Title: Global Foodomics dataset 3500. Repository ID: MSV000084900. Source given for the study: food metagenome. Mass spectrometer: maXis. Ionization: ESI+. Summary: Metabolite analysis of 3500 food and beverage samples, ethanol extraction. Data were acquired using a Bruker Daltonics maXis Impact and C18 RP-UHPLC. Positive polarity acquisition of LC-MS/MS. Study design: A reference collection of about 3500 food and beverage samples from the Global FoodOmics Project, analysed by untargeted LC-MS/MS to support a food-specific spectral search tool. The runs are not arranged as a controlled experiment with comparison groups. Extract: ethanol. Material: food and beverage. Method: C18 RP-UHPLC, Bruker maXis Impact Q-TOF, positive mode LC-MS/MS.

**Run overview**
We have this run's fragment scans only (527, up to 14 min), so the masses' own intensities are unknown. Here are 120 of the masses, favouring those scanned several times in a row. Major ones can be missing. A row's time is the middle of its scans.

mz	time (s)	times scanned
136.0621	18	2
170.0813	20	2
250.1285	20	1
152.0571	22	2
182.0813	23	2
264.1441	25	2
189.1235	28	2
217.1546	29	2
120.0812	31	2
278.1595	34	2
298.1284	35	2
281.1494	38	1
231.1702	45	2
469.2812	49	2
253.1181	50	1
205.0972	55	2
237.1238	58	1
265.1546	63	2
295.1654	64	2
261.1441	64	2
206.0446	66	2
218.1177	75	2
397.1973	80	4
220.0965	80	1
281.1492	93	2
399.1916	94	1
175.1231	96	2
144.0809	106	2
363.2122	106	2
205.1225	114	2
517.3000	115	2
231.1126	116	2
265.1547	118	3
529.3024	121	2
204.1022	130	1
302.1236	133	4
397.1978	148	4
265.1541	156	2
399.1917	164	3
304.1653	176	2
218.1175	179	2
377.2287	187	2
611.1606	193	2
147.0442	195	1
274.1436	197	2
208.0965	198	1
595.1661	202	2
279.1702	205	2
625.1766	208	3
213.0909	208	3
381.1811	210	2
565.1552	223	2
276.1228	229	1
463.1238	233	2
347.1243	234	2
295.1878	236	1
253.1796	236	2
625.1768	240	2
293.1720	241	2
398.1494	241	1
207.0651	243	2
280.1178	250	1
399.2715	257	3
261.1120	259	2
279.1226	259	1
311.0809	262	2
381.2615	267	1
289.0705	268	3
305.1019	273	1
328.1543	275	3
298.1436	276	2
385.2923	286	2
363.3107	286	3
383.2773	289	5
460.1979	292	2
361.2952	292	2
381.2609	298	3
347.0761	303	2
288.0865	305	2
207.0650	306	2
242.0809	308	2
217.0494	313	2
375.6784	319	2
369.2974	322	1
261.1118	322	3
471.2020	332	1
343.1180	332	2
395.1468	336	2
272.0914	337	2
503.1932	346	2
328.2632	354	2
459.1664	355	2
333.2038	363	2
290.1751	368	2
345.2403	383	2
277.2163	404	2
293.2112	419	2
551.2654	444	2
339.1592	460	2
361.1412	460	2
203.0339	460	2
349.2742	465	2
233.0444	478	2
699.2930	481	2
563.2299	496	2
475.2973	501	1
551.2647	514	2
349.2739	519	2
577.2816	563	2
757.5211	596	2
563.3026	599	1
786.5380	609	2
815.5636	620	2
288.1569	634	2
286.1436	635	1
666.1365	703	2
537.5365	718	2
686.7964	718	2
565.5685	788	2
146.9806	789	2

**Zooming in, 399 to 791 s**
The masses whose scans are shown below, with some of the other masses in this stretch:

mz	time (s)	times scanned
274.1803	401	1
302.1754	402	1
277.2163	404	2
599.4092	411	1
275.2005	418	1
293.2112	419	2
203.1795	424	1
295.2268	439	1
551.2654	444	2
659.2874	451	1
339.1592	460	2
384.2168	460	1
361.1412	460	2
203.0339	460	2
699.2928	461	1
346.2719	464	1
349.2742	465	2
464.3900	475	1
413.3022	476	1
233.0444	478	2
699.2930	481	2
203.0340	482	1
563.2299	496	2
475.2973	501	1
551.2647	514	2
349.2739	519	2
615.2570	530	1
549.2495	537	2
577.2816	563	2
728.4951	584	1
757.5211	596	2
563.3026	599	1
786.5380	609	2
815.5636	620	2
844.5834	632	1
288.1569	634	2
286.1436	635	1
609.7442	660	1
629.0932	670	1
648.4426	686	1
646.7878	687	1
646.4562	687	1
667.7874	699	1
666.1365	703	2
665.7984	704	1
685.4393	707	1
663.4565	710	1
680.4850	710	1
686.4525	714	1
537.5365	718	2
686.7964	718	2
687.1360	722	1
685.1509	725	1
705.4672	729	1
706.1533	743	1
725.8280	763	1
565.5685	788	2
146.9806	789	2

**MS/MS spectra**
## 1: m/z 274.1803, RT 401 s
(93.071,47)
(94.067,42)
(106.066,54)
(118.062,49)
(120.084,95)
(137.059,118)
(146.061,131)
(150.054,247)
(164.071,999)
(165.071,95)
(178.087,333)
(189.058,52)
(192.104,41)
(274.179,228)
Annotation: Formula candidates: C17H24NO2+ 0.70. Top candidate: [M+H]+ of C17H23NO2. Under C17H24NO2+: peaks explained: 178.087 C10H12NO2+, 164.071 C9H10NO2+, 146.061 C9H8NO+, 137.059 C8H9O2+, 106.066 C7H8N+.

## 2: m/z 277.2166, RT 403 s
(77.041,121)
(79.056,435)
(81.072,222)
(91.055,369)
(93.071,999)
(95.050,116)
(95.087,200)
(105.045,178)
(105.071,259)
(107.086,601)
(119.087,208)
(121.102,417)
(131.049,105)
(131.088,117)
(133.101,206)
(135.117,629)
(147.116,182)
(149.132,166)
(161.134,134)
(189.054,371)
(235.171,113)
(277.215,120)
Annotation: Composition C18H29O2+; not identified further. A better scan would help confirm this.

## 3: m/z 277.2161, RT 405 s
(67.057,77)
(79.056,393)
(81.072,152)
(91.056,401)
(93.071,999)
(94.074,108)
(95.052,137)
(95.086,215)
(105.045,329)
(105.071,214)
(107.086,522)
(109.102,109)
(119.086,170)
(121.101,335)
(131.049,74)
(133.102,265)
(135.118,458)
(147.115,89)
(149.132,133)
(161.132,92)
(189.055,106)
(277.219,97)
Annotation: Composition C18H29O2+; not identified further. A better scan would help confirm this.

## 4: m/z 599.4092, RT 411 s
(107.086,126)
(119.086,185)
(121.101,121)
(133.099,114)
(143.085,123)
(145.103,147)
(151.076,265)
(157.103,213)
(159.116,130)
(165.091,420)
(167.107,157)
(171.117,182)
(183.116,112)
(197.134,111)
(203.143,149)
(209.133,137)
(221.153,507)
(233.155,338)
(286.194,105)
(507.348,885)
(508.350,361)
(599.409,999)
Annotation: Tentative composition C40H55O4+.
Peak assignments: m/z 107.086 C8H11+; m/z 119.086 C9H11+; m/z 121.101 C9H13+; m/z 143.085 C11H11+; m/z 151.076 C9H11O2+; m/z 165.091 C10H13O2+; m/z 167.107 C10H15O2+; m/z 171.117 C13H15+; m/z 183.116 C14H15+; m/z 197.134 C15H17+; m/z 203.143 C14H19O+; m/z 209.133 C16H17+; m/z 221.153 C14H21O2+; m/z 233.155 C15H21O2+; m/z 507.348 C33H47O4+ (loss of C7H8); m/z 599.409 C40H55O4+ precursor

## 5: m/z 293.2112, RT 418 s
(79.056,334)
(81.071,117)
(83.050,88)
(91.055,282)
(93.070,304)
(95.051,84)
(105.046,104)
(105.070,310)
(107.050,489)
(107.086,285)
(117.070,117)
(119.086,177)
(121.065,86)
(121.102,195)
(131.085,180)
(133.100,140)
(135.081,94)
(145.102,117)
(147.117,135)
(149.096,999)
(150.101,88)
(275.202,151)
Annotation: C18H29O3+; most likely C18H28O3 as [M+H]+. No structure assigned.
Peak assignments: m/z 83.050 C5H7O+; m/z 93.070 C7H9+; m/z 105.070 C8H9+; m/z 107.050 C7H7O+; m/z 107.086 C8H11+; m/z 117.070 C9H9+; m/z 119.086 C9H11+; m/z 121.065 C8H9O+; m/z 121.102 C9H13+; m/z 131.085 C10H11+; m/z 133.100 C10H13+; m/z 135.081 C9H11O+; m/z 145.102 C11H13+; m/z 147.117 C11H15+; m/z 149.096 C10H13O+; m/z 275.202 C18H27O2+ (loss of H2O)

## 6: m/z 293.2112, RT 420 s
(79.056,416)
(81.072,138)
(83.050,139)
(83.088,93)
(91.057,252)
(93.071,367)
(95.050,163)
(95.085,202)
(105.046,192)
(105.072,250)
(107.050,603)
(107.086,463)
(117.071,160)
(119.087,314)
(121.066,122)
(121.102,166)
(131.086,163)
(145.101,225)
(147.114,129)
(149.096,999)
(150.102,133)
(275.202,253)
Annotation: Composition C18H29O3+; not identified further. A better scan would help confirm this.
Peak assignments: m/z 95.050 C6H7O+; m/z 95.085 C7H11+; m/z 107.050 C7H7O+; m/z 107.086 C8H11+; m/z 121.102 C9H13+; m/z 131.086 C10H11+; m/z 145.101 C11H13+; m/z 149.096 C10H13O+

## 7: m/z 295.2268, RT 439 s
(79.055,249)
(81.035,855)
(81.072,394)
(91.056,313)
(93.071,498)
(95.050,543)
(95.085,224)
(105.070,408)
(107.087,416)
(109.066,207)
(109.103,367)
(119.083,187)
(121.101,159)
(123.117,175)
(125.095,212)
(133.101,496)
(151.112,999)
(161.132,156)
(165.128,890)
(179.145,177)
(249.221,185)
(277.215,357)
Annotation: Composition C18H31O3+; not identified further. A better scan would help confirm this.

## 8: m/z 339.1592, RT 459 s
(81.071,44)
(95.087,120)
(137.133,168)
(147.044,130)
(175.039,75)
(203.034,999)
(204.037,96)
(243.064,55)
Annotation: Likely 8-geranyloxypsoralen, CC(C)=CCCC(C)=CCOc1c2occc2cc2ccc(=O)oc12 or a close isomer (C21H22O4, [M+H]+). Likely class: Coumarins and derivatives.
Peak assignments: m/z 95.087 C7H11+; m/z 137.133 C10H17+; m/z 147.044 C9H7O2+; m/z 175.039 C10H7O3+; m/z 203.034 C11H7O4+
Chance of each structure for C21H22O4 [M+H]+: 8-geranyloxypsoralen, CC(C)=CCCC(C)=CCOc1c2occc2cc2ccc(=O)oc12, p=0.26; CC1=C(COc2c3occc3cc3ccc(=O)oc23)CC(C)(C)CC1, p=0.08; other, p=0.66

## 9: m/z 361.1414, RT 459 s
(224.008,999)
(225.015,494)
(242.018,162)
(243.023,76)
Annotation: Comes out with scan 8, and together they fit one molecule, C21H22O4, as [M+H]+ there and [M+Na]+ here. Tentatively 8-geranyloxypsoralen, CC(C)=CCCC(C)=CCOc1c2occc2cc2ccc(=O)oc12 or a related isomer (C21H22O4, [M+Na]+). Another ion of the same compound would help confirm this.

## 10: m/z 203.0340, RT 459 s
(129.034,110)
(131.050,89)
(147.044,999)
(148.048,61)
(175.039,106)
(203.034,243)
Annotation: Composition C11H7O4+; not identified further. Likely class: Coumarins and derivatives.
Peak assignments: m/z 129.034 C9H5O+ (loss of C2H2O3); m/z 131.050 C9H7O+ (loss of C2O3); m/z 147.044 C9H7O2+ (loss of C2O2); m/z 175.039 C10H7O3+ (loss of CO); m/z 203.034 C11H7O4+ precursor

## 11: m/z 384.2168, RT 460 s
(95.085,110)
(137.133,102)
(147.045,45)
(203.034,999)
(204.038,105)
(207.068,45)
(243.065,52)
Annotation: C23H30NO4+; most likely C23H26O4 as [M+NH4]+. No structure assigned.
Peak assignments: m/z 95.085 C7H11+; m/z 137.133 C10H17+; m/z 147.045 C9H7O2+; m/z 203.034 C11H7O4+; m/z 243.065 C14H11O4+

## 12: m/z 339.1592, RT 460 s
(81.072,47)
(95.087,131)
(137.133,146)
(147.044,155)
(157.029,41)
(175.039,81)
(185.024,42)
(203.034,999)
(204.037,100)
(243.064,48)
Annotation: Likely 8-geranyloxypsoralen, CC(C)=CCCC(C)=CCOc1c2occc2cc2ccc(=O)oc12 or a close isomer (C21H22O4, [M+H]+).
Peak assignments: m/z 95.087 C7H11+; m/z 137.133 C10H17+; m/z 147.044 C9H7O2+; m/z 175.039 C10H7O3+; m/z 203.034 C11H7O4+
Chance of each structure for C21H22O4 [M+H]+: 8-geranyloxypsoralen, CC(C)=CCCC(C)=CCOc1c2occc2cc2ccc(=O)oc12, p=0.26; CC1=C(COc2c3occc3cc3ccc(=O)oc23)CC(C)(C)CC1, p=0.08; other, p=0.66

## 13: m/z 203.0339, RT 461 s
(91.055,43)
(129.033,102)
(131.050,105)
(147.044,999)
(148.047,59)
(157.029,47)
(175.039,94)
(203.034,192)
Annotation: Composition C11H7O4+; not identified further.
Peak assignments: m/z 129.033 C9H5O+ (loss of C2H2O3); m/z 131.050 C9H7O+ (loss of C2O3); m/z 147.044 C9H7O2+ (loss of C2O2); m/z 175.039 C10H7O3+ (loss of CO); m/z 203.034 C11H7O4+ precursor

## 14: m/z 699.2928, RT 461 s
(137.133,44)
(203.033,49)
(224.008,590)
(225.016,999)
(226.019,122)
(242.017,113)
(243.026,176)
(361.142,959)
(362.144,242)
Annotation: Comes out with scan 8, and together they fit one molecule, C21H22O4, as [M+H]+ there and [2M+Na]+ here. The ion is then C42H44NaO8+.
Peak assignments: m/z 137.133 C10H17+; m/z 203.033 C11H7O4+; m/z 225.016 C11H6NaO4+; m/z 361.142 C21H22NaO4+

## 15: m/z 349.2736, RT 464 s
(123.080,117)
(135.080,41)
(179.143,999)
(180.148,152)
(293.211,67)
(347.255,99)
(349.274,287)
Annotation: Tentatively 12,15-Epoxy-13,14-dimethyleicosa-10,12,14-trienoic acid, CCCCCc1oc(C=CCCCCCCCCC(=O)O)c(C)c1C or a related isomer (C22H36O3, [M+H]+).
Peak assignments: m/z 123.080 C8H11O+; m/z 135.080 C9H11O+; m/z 179.143 C12H19O+; m/z 293.211 C18H29O3+ (loss of C4H8); m/z 349.274 C22H37O3+ precursor
Chance of each structure for C22H36O3 [M+H]+: 12,15-Epoxy-13,14-dimethyleicosa-10,12,14-trienoic acid, CCCCCc1oc(C=CCCCCCCCCC(=O)O)c(C)c1C, p=0.36; 10-(4-octylfuran-3-yl)dec-8-enoic acid, CCCCCCCCc1cocc1CC=CCCCCCCC(=O)O, p=0.04; other, p=0.60

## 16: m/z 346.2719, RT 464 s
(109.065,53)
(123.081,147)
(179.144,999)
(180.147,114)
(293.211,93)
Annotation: Probably NAE 18:2, C20H37NO2, as [M+Na]+. Another ion of the same compound would help confirm this.
Peak assignments: m/z 109.065 C7H9O+; m/z 123.081 C8H11O+; m/z 179.144 C12H19O+

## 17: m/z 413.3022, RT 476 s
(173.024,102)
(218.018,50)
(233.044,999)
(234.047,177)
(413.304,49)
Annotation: Tentative composition C25H42NaO3+. Another ion of the same compound would help confirm this. Some main peaks are unassigned, so the spectrum may be mixed.

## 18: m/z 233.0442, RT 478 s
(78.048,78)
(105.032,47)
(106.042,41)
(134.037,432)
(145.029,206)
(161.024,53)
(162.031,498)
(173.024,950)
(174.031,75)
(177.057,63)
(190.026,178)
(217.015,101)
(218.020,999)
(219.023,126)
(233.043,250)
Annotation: Composition C12H9O5+; not identified further.
Peak assignments: m/z 145.029 C9H5O2+ (loss of C3H4O3); m/z 161.024 C9H5O3+ (loss of C3H4O2); m/z 162.031 C9H6O3+•; m/z 190.026 C10H6O4+•; m/z 218.020 C11H6O5+•; m/z 233.043 C12H9O5+ precursor

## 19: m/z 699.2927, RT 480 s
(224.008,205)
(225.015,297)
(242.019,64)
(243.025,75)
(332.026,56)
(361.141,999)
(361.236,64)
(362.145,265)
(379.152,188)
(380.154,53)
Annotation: Composition C42H44NaO8+; not identified further.
Peak assignments: m/z 225.015 C11H6NaO4+; m/z 361.141 C21H22NaO4+; m/z 379.152 C21H24NaO5+

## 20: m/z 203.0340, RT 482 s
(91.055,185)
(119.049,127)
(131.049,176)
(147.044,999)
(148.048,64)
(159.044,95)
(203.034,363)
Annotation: C11H7O4+; most likely C11H6O4 as [M+H]+. No structure assigned. Likely class: Coumarins and derivatives.
Peak assignments: m/z 119.049 C8H7O+ (loss of C3O3); m/z 131.049 C9H7O+ (loss of C2O3); m/z 147.044 C9H7O2+ (loss of C2O2); m/z 159.044 C10H7O2+ (loss of CO2); m/z 203.034 C11H7O4+ precursor

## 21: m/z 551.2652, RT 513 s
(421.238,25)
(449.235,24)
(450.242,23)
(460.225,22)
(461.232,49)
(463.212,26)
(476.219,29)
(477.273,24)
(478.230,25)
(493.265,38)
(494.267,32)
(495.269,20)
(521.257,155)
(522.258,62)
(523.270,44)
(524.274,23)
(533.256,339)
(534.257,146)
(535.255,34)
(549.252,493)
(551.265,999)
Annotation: Formula candidates: C33H35N4O4+ 0.34. Neutral losses: H2O to 533.256.

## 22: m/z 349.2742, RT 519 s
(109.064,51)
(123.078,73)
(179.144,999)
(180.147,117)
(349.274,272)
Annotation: Tentatively 12,15-Epoxy-13,14-dimethyleicosa-10,12,14-trienoic acid, CCCCCc1oc(C=CCCCCCCCCC(=O)O)c(C)c1C or a related isomer (C22H36O3, [M+H]+).
Peak assignments: m/z 109.064 C7H9O+; m/z 179.144 C12H19O+; m/z 349.274 C22H37O3+ precursor
Chance of each structure for C22H36O3 [M+H]+: 12,15-Epoxy-13,14-dimethyleicosa-10,12,14-trienoic acid, CCCCCc1oc(C=CCCCCCCCCC(=O)O)c(C)c1C, p=0.32; 10-(4-octylfuran-3-yl)dec-8-enoic acid, CCCCCCCCc1cocc1CC=CCCCCCCC(=O)O, p=0.04; other, p=0.64

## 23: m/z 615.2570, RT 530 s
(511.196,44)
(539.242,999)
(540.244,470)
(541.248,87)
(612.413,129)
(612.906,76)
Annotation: Tentative composition C34H40NaO9+.
Peak assignments: m/z 539.242 C32H36NaO6+ (loss of C2H4O3)
Chance of each structure for C34H40O9 [M+Na]+: COc1cc(CC2CC#CC3CCCC34CCC(C4)Oc3cc(cc(O)c3O)C3CC(OC(=O)CO)CC2O3)ccc1O (in silico), p=0.17; other, p=0.83

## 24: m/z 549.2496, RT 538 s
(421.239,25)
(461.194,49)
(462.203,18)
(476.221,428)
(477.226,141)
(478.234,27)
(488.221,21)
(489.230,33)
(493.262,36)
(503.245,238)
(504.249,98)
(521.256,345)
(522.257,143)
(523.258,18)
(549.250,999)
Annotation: Neutral losses: CO to 521.256, CH2O2 to 503.245.

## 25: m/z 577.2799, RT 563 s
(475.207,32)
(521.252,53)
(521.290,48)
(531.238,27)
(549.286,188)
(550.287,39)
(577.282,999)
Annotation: Formula candidates: C34H41O8+ 0.59. Under C34H41O8+: fragment formulas: 549.286 C33H41O7+, 531.238 C32H35O7+, 521.290 C32H41O6+, 521.252 C31H37O7+. Neutral losses: CO to 549.286, C2H6O to 531.238.

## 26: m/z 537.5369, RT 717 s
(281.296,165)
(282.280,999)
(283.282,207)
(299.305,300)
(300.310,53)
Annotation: Tentatively N-[2-(hexadecanoylamino)ethyl]hexadecanamide, CCCCCCCCCCCCCCCC(=O)NCCNC(=O)CCCCCCCCCCCCCCC or a related isomer (C34H68N2O2, [M+H]+). Likely class: Fatty Acyls.
Peak assignments: m/z 281.296 C18H37N2+; m/z 282.280 C18H36NO+

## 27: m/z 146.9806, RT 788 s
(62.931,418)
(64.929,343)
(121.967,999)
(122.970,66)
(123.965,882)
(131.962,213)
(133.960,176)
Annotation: Likely inorganic or metal-containing ion.

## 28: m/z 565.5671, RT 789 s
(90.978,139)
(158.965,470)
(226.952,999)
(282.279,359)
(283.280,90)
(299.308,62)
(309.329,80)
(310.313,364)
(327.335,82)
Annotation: Composition C36H73N2O2+; not identified further. A better scan would help confirm this. Some main peaks are unassigned, so the spectrum may be mixed.

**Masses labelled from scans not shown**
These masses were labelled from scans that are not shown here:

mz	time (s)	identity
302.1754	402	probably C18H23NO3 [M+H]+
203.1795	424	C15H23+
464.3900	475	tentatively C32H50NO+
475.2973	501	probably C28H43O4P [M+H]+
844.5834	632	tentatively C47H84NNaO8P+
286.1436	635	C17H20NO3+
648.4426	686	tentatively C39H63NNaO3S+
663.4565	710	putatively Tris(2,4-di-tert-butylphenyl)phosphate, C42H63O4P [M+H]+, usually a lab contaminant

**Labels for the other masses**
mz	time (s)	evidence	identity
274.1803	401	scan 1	unknown
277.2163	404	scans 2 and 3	probably C18H29O2+
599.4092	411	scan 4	tentatively C40H55O4+
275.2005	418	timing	probably [M+H-H2O]+ of the molecule that gives 293.2112 (C18H28O3)
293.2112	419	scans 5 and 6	probably C18H28O3 [M+H]+
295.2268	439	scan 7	probably C18H31O3+
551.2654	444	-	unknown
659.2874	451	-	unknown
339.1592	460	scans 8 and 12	likely 8-geranyloxypsoralen or an isomer, C21H22O4 [M+H]+
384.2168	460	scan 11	probably C23H26O4 [M+NH4]+
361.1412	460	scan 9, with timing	probably [M+Na]+ of the molecule that gives 339.1592 (likely 8-geranyloxypsoralen or an isomer)
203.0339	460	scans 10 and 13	C11H7O4+
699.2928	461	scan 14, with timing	probably [2M+Na]+ of the molecule that gives 339.1592 (likely 8-geranyloxypsoralen or an isomer)
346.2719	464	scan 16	likely NAE 18:2, C20H37NO2 [M+Na]+
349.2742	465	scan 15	tentatively 12,15-Epoxy-13,14-dimethyleicosa-10,12,14-trienoic acid or an isomer, C22H36O3 [M+H]+
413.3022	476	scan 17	tentatively C25H42NaO3+ (the spectrum may be mixed)
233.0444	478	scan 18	C12H9O5+
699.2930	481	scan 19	C42H44NaO8+
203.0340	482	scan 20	probably C11H6O4 [M+H]+
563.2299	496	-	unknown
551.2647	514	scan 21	unknown
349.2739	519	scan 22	tentatively 12,15-Epoxy-13,14-dimethyleicosa-10,12,14-trienoic acid or an isomer, C22H36O3 [M+H]+
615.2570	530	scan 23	tentatively C34H40NaO9+
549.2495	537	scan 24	unknown
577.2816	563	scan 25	unknown
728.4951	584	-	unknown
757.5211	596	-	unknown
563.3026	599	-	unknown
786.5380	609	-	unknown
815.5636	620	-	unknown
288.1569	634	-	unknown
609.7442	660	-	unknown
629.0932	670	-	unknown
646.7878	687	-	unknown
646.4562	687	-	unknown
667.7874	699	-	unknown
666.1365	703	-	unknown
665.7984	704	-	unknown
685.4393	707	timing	probably [M+Na]+ of the molecule that gives 663.4565 (putatively Tris(2,4-di-tert-butylphenyl)phosphate), usually a lab contaminant
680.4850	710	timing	probably [M+NH4]+ of the molecule that gives 663.4565 (putatively Tris(2,4-di-tert-butylphenyl)phosphate), usually a lab contaminant
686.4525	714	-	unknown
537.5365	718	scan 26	tentatively N-[2-(hexadecanoylamino)ethyl]hexadecanamide or an isomer, C34H68N2O2 [M+H]+, usually a lab contaminant
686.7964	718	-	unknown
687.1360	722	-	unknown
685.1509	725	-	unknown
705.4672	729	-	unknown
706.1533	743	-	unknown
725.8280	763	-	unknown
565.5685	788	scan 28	probably C36H73N2O2+ (the spectrum may be mixed)
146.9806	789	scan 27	probably an inorganic or metal-containing ion

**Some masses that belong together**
- At 419 s, 2 masses probably come from one molecule, C18H28O3: 293.2112 [M+H]+ and 275.2005 [M+H-H2O]+.
- At 460 s, 3 masses probably come from one molecule, likely 8-geranyloxypsoralen or an isomer (C21H22O4): 339.1592 [M+H]+, 361.1412 [M+Na]+ and 699.2928 [2M+Na]+.
- At 710 s, 3 masses probably come from one molecule, putatively Tris(2,4-di-tert-butylphenyl)phosphate (C42H63O4P), usually a lab contaminant: 663.4565 [M+H]+, 685.4393 [M+Na]+ and 680.4850 [M+NH4]+.